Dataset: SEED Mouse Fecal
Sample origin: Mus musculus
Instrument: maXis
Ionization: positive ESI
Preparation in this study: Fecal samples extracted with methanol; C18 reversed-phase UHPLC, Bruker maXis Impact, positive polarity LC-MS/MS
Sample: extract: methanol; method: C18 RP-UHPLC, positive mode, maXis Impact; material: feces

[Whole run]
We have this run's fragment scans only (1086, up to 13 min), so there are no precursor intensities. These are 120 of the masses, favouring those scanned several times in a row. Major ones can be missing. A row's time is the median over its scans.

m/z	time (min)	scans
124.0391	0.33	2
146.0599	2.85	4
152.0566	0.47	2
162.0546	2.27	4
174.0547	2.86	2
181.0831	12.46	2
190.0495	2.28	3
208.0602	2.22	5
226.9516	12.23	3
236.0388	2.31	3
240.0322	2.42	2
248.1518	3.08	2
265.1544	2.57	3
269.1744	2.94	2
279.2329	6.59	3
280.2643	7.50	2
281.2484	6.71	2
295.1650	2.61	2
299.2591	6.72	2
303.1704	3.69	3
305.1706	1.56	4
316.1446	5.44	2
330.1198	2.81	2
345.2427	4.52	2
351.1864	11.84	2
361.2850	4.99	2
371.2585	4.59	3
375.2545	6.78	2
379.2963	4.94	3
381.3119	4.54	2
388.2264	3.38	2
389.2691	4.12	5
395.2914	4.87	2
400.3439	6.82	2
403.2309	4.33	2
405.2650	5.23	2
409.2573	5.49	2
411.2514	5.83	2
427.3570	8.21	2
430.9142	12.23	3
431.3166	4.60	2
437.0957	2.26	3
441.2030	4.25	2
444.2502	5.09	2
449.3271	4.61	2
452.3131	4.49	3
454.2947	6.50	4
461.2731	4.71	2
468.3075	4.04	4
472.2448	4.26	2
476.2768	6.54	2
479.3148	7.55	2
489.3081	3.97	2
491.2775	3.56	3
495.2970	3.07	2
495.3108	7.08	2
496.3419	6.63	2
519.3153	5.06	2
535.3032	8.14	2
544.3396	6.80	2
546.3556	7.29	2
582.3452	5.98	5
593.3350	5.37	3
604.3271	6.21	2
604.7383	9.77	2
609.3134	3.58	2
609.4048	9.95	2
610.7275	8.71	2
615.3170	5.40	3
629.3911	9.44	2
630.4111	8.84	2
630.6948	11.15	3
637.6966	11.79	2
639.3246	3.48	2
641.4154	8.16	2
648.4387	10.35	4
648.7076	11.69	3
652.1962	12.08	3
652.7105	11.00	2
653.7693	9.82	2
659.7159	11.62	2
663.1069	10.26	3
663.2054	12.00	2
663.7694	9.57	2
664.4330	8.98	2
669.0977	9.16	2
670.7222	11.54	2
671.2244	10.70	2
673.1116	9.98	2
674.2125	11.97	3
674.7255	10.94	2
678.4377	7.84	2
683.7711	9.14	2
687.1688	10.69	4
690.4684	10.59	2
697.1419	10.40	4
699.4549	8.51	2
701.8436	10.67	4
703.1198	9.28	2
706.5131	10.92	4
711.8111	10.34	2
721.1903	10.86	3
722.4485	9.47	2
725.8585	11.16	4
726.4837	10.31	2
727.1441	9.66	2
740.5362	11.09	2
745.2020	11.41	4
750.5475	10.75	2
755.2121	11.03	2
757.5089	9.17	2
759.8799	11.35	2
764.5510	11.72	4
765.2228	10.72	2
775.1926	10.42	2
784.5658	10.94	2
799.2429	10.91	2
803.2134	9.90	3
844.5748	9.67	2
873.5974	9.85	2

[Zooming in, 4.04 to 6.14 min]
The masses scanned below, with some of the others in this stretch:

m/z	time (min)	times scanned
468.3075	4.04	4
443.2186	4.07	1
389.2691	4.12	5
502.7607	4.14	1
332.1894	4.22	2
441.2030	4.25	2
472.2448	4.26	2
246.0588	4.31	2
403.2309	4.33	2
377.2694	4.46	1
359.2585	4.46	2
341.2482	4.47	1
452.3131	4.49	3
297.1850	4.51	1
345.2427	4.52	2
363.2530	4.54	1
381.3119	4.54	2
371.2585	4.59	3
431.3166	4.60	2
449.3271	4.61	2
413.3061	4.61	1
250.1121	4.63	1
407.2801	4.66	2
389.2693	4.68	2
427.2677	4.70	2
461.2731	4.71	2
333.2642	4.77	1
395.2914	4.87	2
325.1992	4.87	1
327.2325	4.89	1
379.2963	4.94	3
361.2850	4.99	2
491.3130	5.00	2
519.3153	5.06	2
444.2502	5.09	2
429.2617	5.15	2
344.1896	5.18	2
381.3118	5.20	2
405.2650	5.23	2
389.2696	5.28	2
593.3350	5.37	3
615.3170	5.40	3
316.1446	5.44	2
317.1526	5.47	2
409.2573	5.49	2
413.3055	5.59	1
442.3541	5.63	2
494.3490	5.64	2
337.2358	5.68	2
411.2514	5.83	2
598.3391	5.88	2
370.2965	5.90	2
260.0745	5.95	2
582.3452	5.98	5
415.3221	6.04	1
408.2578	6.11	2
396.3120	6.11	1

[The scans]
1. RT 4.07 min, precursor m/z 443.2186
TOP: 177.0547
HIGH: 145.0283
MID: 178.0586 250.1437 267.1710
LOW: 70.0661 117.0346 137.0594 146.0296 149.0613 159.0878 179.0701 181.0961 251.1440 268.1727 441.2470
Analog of Diferuloyl putrescine (COc1cc(C=CC(=O)NCCCCNC(=O)C=Cc2ccc(O)c(OC)c2)ccc1O); mass difference +2.0157, +H2. Likely C24H30N2O6, observed as [M+H]+. Treat the relationship as a lead only.
Peak assignments:
  267.1710 C14H23N2O3+
  251.1440 C18H19O+
  250.1437 C14H20NO3+
  179.0701 C10H11O3+
  177.0547 C10H9O3+
  149.0613 C9H9O2+
  145.0283 C9H5O2+
  117.0346 C8H5O+

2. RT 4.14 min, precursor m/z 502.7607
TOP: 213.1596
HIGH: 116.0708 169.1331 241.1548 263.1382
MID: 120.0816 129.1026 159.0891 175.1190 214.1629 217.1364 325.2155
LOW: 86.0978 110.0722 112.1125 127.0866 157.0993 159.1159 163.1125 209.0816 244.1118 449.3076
Fragments with one fitting formula: 120.0816 C8H10N+, 116.0708 C5H10NO2+, 112.1125 C7H14N+, 86.0978 C5H12N+. No formula scored well. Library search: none.

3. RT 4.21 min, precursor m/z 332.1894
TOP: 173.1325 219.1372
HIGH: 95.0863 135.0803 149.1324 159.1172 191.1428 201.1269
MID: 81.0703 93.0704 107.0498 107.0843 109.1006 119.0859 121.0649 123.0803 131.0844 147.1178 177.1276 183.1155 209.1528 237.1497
Composition C16H30NO4S+; not identified further.
Peak assignments:
  237.1497 C14H21O3+
  219.1372 C14H19O2+
  209.1528 C13H21O2+
  201.1269 C14H17O+
  191.1428 C13H19O+
  183.1155 C14H15+
  177.1276 C12H17O+
  173.1325 C13H17+
  159.1172 C12H15+
  149.1324 C11H17+
  147.1178 C11H15+
  135.0803 C9H11O+
  131.0844 C10H11+
  123.0803 C8H11O+
  121.0649 C8H9O+
  119.0859 C9H11+
  109.1006 C8H13+
  107.0843 C8H11+
  107.0498 C7H7O+
  95.0863 C7H11+
  93.0704 C7H9+
  81.0703 C6H9+

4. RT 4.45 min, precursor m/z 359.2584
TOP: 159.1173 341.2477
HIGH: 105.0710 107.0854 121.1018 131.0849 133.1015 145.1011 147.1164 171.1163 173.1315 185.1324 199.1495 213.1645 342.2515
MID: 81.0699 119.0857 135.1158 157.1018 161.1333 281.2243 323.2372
Composition C23H35O3+; not identified further. Class: Steroids and steroid derivatives.
Peak assignments:
  341.2477 C23H33O2+ (loss of H2O)
  323.2372 C23H31O+ (loss of 2 H2O)
  281.2243 C21H29+ (loss of C2H6O3)
  213.1645 C16H21+
  199.1495 C15H19+
  185.1324 C14H17+
  173.1315 C13H17+
  171.1163 C13H15+
  161.1333 C12H17+
  159.1173 C12H15+
  157.1018 C12H13+
  147.1164 C11H15+
  145.1011 C11H13+
  135.1158 C10H15+
  133.1015 C10H13+
  131.0849 C10H11+
  121.1018 C9H13+
  119.0857 C9H11+
  107.0854 C8H11+
  105.0710 C8H9+
  81.0699 C6H9+

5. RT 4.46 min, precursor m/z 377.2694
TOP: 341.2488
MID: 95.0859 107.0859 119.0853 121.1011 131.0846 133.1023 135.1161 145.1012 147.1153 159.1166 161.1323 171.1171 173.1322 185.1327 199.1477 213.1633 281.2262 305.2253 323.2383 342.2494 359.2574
Composition C23H37O4+; not identified further. Class: Steroids and steroid derivatives.
Peak assignments:
  359.2574 C23H35O3+ (loss of H2O)
  341.2488 C23H33O2+ (loss of 2 H2O)
  323.2383 C23H31O+ (loss of 3 H2O)
  305.2253 C23H29+
  281.2262 C21H29+
  213.1633 C16H21+
  199.1477 C15H19+
  185.1327 C14H17+
  173.1322 C13H17+
  171.1171 C13H15+
  161.1323 C12H17+
  159.1166 C12H15+
  145.1012 C11H13+
  135.1161 C10H15+
  133.1023 C10H13+
  131.0846 C10H11+
  121.1011 C9H13+
  119.0853 C9H11+
  107.0859 C8H11+
  95.0859 C7H11+

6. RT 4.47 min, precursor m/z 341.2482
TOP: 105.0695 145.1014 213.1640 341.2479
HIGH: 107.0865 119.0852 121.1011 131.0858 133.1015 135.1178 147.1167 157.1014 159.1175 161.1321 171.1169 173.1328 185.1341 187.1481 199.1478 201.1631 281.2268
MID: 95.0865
Composition C23H33O2+; not identified further. Class: Steroids and steroid derivatives.
Peak assignments:
  341.2479 C23H33O2+ precursor
  281.2268 C21H29+ (loss of C2H4O2)
  213.1640 C16H21+
  201.1631 C15H21+
  199.1478 C15H19+
  187.1481 C14H19+
  185.1341 C14H17+
  173.1328 C13H17+
  171.1169 C13H15+
  161.1321 C12H17+
  159.1175 C12H15+
  157.1014 C12H13+
  147.1167 C11H15+
  145.1014 C11H13+
  135.1178 C10H15+
  133.1015 C10H13+
  131.0858 C10H11+
  121.1011 C9H13+
  119.0852 C9H11+
  107.0865 C8H11+
  105.0695 C8H9+
  95.0865 C7H11+

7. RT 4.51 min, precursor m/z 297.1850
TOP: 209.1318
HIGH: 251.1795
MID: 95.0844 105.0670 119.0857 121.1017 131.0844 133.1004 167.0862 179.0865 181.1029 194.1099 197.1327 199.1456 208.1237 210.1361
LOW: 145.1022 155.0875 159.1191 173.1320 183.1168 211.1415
Composition C20H25O2+; not identified further.
Peak assignments:
  251.1795 C19H23+ (loss of CH2O2)
  209.1318 C16H17+ (loss of C4H8O2)
  197.1327 C15H17+
  183.1168 C14H15+
  181.1029 C14H13+
  179.0865 C14H11+
  173.1320 C13H17+
  167.0862 C13H11+
  145.1022 C11H13+
  133.1004 C10H13+
  131.0844 C10H11+
  121.1017 C9H13+
  119.0857 C9H11+
  95.0844 C7H11+

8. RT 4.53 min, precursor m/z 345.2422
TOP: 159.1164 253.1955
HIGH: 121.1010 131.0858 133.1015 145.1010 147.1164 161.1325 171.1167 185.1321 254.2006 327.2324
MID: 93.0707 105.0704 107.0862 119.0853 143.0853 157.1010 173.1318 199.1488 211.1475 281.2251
Composition C22H33O3+; not identified further.
Peak assignments:
  327.2324 C22H31O2+ (loss of H2O)
  281.2251 C21H29+ (loss of CH2O2 + H2O)
  253.1955 C19H25+ (loss of C3H8O3)
  211.1475 C16H19+
  199.1488 C15H19+
  185.1321 C14H17+
  173.1318 C13H17+
  171.1167 C13H15+
  161.1325 C12H17+
  159.1164 C12H15+
  157.1010 C12H13+
  147.1164 C11H15+
  145.1010 C11H13+
  143.0853 C11H11+
  133.1015 C10H13+
  131.0858 C10H11+
  121.1010 C9H13+
  119.0853 C9H11+
  107.0862 C8H11+
  105.0704 C8H9+
  93.0707 C7H9+
Candidates, with the chance of each:
  17% Dinorhyocholic acid, CC(C(=O)O)C1CCC2C3C(O)C(O)C4CC(O)CCC4(C)C3CCC12C as [M+H-2H2O]+
  9% CC1C(=O)OC2CC3C4CCC5CC6OC6CC5(C)C4CCC3(C)C21 as [M+H]+
  7% CC1C(=O)OC2CC3C4CCC5CC(O)C(O)CC5(C)C4CCC3(C)C21 as [M+H-H2O]+
  4% CC(C(=O)O)C1CCC2C3CC(=O)C45CC4CCC5(C)C3CCC12C as [M+H]+
  4% CC1C(=O)OC2CC3C4CCC5CC(=O)CCC5(C)C4CCC3(C)C21 as [M+H]+
  59% other

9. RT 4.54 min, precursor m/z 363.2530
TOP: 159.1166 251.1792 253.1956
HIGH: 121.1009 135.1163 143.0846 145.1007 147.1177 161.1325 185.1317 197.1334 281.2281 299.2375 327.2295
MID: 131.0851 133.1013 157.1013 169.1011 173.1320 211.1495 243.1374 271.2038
Composition C22H35O4+; not identified further. Class: Steroids and steroid derivatives.
Peak assignments:
  327.2295 C22H31O2+ (loss of 2 H2O)
  299.2375 C21H31O+ (loss of CH2O2 + H2O)
  281.2281 C21H29+
  271.2038 C19H27O+ (loss of C3H8O3)
  253.1956 C19H25+
  251.1792 C19H23+
  197.1334 C15H17+
  185.1317 C14H17+
  173.1320 C13H17+
  169.1011 C13H13+
  161.1325 C12H17+
  159.1166 C12H15+
  157.1013 C12H13+
  147.1177 C11H15+
  145.1007 C11H13+
  143.0846 C11H11+
  135.1163 C10H15+
  133.1013 C10H13+
  131.0851 C10H11+
  121.1009 C9H13+

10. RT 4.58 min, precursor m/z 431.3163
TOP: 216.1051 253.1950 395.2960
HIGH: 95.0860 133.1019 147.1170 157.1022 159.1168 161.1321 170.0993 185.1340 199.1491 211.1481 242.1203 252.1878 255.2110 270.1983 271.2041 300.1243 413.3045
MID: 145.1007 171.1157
Composition C27H43O4+; not identified further. Class: Steroids and steroid derivatives.
Peak assignments:
  413.3045 C27H41O3+ (loss of H2O)
  395.2960 C27H39O2+ (loss of 2 H2O)
  271.2041 C19H27O+
  255.2110 C19H27+
  253.1950 C19H25+
  211.1481 C16H19+
  199.1491 C15H19+
  185.1340 C14H17+
  171.1157 C13H15+
  161.1321 C12H17+
  159.1168 C12H15+
  157.1022 C12H13+
  147.1170 C11H15+
  145.1007 C11H13+
  133.1019 C10H13+
  95.0860 C7H11+

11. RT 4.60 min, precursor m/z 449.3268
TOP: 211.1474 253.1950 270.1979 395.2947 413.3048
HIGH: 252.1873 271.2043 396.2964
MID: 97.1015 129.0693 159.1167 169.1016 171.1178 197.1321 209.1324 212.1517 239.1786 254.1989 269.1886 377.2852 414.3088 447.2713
Composition C27H45O5+; not identified further. Class: Steroids and steroid derivatives.
Peak assignments:
  413.3048 C27H41O3+ (loss of 2 H2O)
  395.2947 C27H39O2+ (loss of 3 H2O)
  377.2852 C27H37O+
  271.2043 C19H27O+
  239.1786 C18H23+
  211.1474 C16H19+
  209.1324 C16H17+
  197.1321 C15H17+
  171.1178 C13H15+
  169.1016 C13H13+
  159.1167 C12H15+
  129.0693 C10H9+
  97.1015 C7H13+
Candidates, with the chance of each:
  15% CC(CCCC(C)C1C(O)CC2C3C(O)CC4CC(O)CCC4(C)C3CC(O)C21C)C(=O)O as [M+H-H2O]+
  7% 7beta,12alpha-Dihydroxy-3-oxo-5beta-cholestan-26-oic acid, CC(CCCC(C)C1CCC2C3C(O)CC4CC(=O)CCC4(C)C3CC(O)C12C)C(=O)O as [M+H]+
  78% other

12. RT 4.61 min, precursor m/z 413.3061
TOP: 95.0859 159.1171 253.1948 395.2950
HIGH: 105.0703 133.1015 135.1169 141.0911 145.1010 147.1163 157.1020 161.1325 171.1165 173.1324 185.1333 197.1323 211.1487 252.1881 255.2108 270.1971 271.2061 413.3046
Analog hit: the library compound | COC(=O)C(C)=CCCC(C)C1CCC2C3C(O)CC4CC(O)CCC4(C)C3CC(O)C12C | [M+H-2H2O]+ | delta -14.0157 | -CH2. Ion formula C27H41O3+. The formula is firmer than the structure.
Peak assignments:
  413.3046 C27H41O3+ precursor
  395.2950 C27H39O2+ (loss of H2O)
  255.2108 C19H27+
  253.1948 C19H25+
  211.1487 C16H19+
  197.1323 C15H17+
  185.1333 C14H17+
  173.1324 C13H17+
  171.1165 C13H15+
  161.1325 C12H17+
  159.1171 C12H15+
  157.1020 C12H13+
  147.1163 C11H15+
  145.1010 C11H13+
  141.0911 C8H13O2+
  135.1169 C10H15+
  133.1015 C10H13+
  105.0703 C8H9+
  95.0859 C7H11+

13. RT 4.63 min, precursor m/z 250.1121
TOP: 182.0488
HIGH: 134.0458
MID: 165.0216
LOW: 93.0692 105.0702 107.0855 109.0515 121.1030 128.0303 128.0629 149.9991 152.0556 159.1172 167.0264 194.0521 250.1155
Ion C11H16N5S+, likely [M+H]+ of C11H15N5S; structure open. Class: Imidazopyrimidines.
Peak assignments:
  182.0488 C6H8N5S+ (loss of C5H8)
  134.0458 C5H4N5+
Candidates for C11H15N5S [M+H]+, with the chance of each:
  34% N-(3-methylbut-2-enyl)-2-methylsulfanyl-7H-purin-6-amine, CSc1nc(NCC=C(C)C)c2[nH]cnc2n1
  66% other

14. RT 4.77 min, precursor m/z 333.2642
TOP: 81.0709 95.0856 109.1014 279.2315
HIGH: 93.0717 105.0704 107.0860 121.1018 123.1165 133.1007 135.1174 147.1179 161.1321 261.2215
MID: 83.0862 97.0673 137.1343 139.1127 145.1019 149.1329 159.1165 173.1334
Level 3: related to the [M+H]+ ion of Muricholic acid, CC(CCC(=O)O)C1CCC2C3C(O)C(O)C4CC(O)CCC4(C)C3CCC12C, with -C6H4 (-76.0313 Da). That gives C18H36O5 ([M+H]+). The link is tentative.
Peak assignments:
  279.2315 C18H31O2+ (loss of 3 H2O)
  261.2215 C18H29O+
  173.1334 C13H17+
  161.1321 C12H17+
  159.1165 C12H15+
  149.1329 C11H17+
  147.1179 C11H15+
  145.1019 C11H13+
  135.1174 C10H15+
  133.1007 C10H13+
  123.1165 C9H15+
  121.1018 C9H13+
  109.1014 C8H13+
  107.0860 C8H11+
  105.0704 C8H9+
  95.0856 C7H11+
  83.0862 C6H11+
  81.0709 C6H9+

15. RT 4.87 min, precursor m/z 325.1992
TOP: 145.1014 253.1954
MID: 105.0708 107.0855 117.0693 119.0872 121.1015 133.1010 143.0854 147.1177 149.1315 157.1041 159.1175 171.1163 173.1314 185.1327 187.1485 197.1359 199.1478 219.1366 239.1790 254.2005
Fragments with one fitting formula: 159.1175 C12H15+, 147.1177 C11H15+, 145.1014 C11H13+, 121.1015 C9H13+, 105.0708 C8H9+. Candidate ion formulas, none certain: C22H29S+ 0.21. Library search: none.

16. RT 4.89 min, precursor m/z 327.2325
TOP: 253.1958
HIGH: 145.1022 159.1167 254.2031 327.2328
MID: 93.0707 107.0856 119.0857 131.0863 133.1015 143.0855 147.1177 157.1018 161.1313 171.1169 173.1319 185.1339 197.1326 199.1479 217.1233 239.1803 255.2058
Best ion formula, uncertain: C22H31O2+.
Peak assignments:
  327.2328 C22H31O2+ precursor
  253.1958 C19H25+ (loss of C3H6O2)
  239.1803 C18H23+ (loss of C4H8O2)
  217.1233 C14H17O2+
  199.1479 C15H19+
  197.1326 C15H17+
  185.1339 C14H17+
  173.1319 C13H17+
  171.1169 C13H15+
  161.1313 C12H17+
  159.1167 C12H15+
  157.1018 C12H13+
  147.1177 C11H15+
  145.1022 C11H13+
  143.0855 C11H11+
  133.1015 C10H13+
  131.0863 C10H11+
  119.0857 C9H11+
  107.0856 C8H11+
  93.0707 C7H9+

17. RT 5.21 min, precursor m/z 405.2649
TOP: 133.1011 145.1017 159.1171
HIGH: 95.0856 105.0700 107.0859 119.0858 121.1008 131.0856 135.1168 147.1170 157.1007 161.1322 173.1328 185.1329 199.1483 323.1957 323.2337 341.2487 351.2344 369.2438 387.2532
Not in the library, but it fragments like a known compound (COC(=O)CCC(C)C1CCC2C3C(=O)C(O)C4CC(O)CCC4(C)C3CCC12C) offset by -16.0313 = -CH4. Likely C24H36O5, observed as [M+H]+. The link is tentative.
Peak assignments:
  387.2532 C24H35O4+ (loss of H2O)
  369.2438 C24H33O3+ (loss of 2 H2O)
  351.2344 C24H31O2+ (loss of 3 H2O)
  341.2487 C23H33O2+ (loss of CH2O2 + H2O)
  199.1483 C15H19+
  185.1329 C14H17+
  173.1328 C13H17+
  161.1322 C12H17+
  159.1171 C12H15+
  157.1007 C12H13+
  147.1170 C11H15+
  145.1017 C11H13+
  135.1168 C10H15+
  133.1011 C10H13+
  131.0856 C10H11+
  121.1008 C9H13+
  119.0858 C9H11+
  107.0859 C8H11+
  105.0700 C8H9+
  95.0856 C7H11+

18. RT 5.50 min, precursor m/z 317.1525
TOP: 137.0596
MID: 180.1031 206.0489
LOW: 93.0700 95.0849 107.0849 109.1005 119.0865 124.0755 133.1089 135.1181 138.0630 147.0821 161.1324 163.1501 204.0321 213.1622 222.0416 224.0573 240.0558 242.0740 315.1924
Fragments with one fitting formula: 135.1181 C10H15+. Candidate ion formulas, none certain: C14H25N2O4S+ 0.09. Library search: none.

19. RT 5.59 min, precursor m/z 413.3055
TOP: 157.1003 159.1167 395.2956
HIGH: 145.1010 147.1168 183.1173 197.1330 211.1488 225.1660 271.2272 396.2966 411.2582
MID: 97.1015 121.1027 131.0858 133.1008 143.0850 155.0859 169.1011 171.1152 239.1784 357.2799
Ion C27H41O3+, likely [M+H-2H2O]+ of C27H44O5; structure open. Class: Steroids and steroid derivatives.
Peak assignments:
  395.2956 C27H39O2+ (loss of H2O)
  357.2799 C24H37O2+ (loss of C3H4O)
  271.2272 C16H31O3+
  239.1784 C18H23+
  225.1660 C17H21+
  211.1488 C16H19+
  197.1330 C15H17+
  183.1173 C14H15+
  169.1011 C13H13+
  159.1167 C12H15+
  157.1003 C12H13+
  155.0859 C12H11+
  147.1168 C11H15+
  145.1010 C11H13+
  143.0850 C11H11+
  133.1008 C10H13+
  131.0858 C10H11+
  121.1027 C9H13+
  97.1015 C7H13+

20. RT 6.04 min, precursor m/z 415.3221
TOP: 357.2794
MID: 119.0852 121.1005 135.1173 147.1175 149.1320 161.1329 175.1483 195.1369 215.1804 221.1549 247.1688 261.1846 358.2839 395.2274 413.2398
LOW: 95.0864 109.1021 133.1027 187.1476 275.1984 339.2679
Tentatively CC(CCC(=O)OCCCO)C1CCC2C3CCC4CC(O)CCC4(C)C3CC(O)C12C or a related isomer (C27H46O5, [M+H-2H2O]+). Class: Steroids and steroid derivatives.
Peak assignments:
  357.2794 C24H37O2+ (loss of C3H6O)
  339.2679 C24H35O+ (loss of C3H8O2)
  275.1984 C18H27O2+
  261.1846 C17H25O2+
  247.1688 C16H23O2+
  221.1549 C14H21O2+
  215.1804 C16H23+
  195.1369 C12H19O2+
  187.1476 C14H19+
  175.1483 C13H19+
  161.1329 C12H17+
  149.1320 C11H17+
  147.1175 C11H15+
  135.1173 C10H15+
  133.1027 C10H13+
  121.1005 C9H13+
  119.0852 C9H11+
  109.1021 C8H13+
  95.0864 C7H11+
Candidates, with the chance of each:
  23% CC(CCC(=O)OCCCO)C1CCC2C3CCC4CC(O)CCC4(C)C3CC(O)C12C as [M+H-2H2O]+
  14% CC(CCC(=O)OCCCO)C1CCC2C3C(O)CC4CC(O)CCC4(C)C3CCC12C as [M+H-2H2O]+
  7% C=CCOC(=O)CCC(C)C1CCC2C3CCC4CC(O)CCC4(C)C3CC(O)C12C as [M+H-H2O]+
  3% COCCOC(=O)CCC(C)C1CCC2C3CCC4CC(O)CCC4(C)C3CC(O)C12C as [M+H-2H2O]+
  53% other

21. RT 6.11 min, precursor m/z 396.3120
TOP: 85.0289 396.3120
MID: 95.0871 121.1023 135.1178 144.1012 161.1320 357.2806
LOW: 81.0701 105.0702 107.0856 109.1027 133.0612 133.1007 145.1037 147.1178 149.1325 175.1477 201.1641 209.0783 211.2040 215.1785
Best ion formula, uncertain: C23H42NO4+.
Peak assignments:
  396.3120 C23H42NO4+ precursor
  215.1785 C16H23+
  211.2040 C14H27O+
  201.1641 C15H21+
  175.1477 C13H19+
  161.1320 C12H17+
  149.1325 C11H17+
  147.1178 C11H15+
  144.1012 C7H14NO2+
  135.1178 C10H15+
  133.1007 C10H13+
  121.1023 C9H13+
  109.1027 C8H13+
  107.0856 C8H11+
  105.0702 C8H9+
  95.0871 C7H11+
  85.0289 C4H5O2+
  81.0701 C6H9+

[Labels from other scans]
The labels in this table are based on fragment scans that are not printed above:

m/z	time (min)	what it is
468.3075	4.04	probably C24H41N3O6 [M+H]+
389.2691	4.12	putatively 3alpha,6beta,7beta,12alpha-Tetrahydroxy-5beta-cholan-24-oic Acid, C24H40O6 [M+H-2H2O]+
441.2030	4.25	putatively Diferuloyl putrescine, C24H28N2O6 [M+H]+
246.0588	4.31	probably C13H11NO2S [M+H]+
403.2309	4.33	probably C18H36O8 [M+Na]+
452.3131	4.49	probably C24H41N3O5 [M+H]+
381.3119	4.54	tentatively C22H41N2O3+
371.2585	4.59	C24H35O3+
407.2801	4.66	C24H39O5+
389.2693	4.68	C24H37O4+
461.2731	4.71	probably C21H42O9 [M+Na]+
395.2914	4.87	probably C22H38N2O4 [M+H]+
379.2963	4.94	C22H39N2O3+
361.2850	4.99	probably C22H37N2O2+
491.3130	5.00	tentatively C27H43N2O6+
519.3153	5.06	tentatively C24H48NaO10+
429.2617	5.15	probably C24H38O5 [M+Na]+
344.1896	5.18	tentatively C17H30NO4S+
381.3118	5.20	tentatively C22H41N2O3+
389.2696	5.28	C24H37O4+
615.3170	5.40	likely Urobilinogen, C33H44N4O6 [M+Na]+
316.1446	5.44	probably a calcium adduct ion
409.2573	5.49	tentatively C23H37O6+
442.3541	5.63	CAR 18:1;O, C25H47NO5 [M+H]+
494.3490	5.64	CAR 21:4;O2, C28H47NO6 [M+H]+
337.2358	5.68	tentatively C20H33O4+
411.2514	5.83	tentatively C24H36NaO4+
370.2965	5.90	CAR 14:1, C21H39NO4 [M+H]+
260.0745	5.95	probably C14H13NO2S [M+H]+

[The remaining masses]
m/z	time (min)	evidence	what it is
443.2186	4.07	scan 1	probably C24H30N2O6 [M+H]+
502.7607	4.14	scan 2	unknown
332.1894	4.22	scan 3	C16H30NO4S+
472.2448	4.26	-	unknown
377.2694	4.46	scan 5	C23H37O4+
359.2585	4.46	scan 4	C23H35O3+
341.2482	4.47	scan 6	C23H33O2+
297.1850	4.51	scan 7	C20H25O2+
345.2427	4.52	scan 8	C22H33O3+
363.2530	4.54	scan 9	C22H35O4+
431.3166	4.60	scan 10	C27H43O4+
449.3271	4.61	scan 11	C27H45O5+
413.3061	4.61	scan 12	C27H41O3+
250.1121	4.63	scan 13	probably C11H15N5S [M+H]+
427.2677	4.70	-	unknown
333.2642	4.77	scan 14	probably C18H36O5 [M+H]+
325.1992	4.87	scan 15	unknown
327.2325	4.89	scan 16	tentatively C22H31O2+
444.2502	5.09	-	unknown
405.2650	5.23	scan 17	probably C24H36O5 [M+H]+
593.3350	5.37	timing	probably [M+H]+ of the molecule that gives 615.3170 (likely Urobilinogen)
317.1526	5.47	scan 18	unknown
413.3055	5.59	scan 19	probably C27H44O5 [M+H-2H2O]+
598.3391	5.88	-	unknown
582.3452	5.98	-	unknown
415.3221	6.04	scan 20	tentatively CC(CCC(=O)OCCCO)C1CCC2C3CCC4CC(O)CCC4(C)C3CC(O)C12C or an isomer, C27H46O5 [M+H-2H2O]+
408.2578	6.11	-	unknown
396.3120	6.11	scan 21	tentatively C23H42NO4+

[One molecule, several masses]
- At 5.40 min, 2 masses probably come from one molecule, likely Urobilinogen (C33H44N4O6): 615.3170 [M+Na]+ and 593.3350 [M+H]+.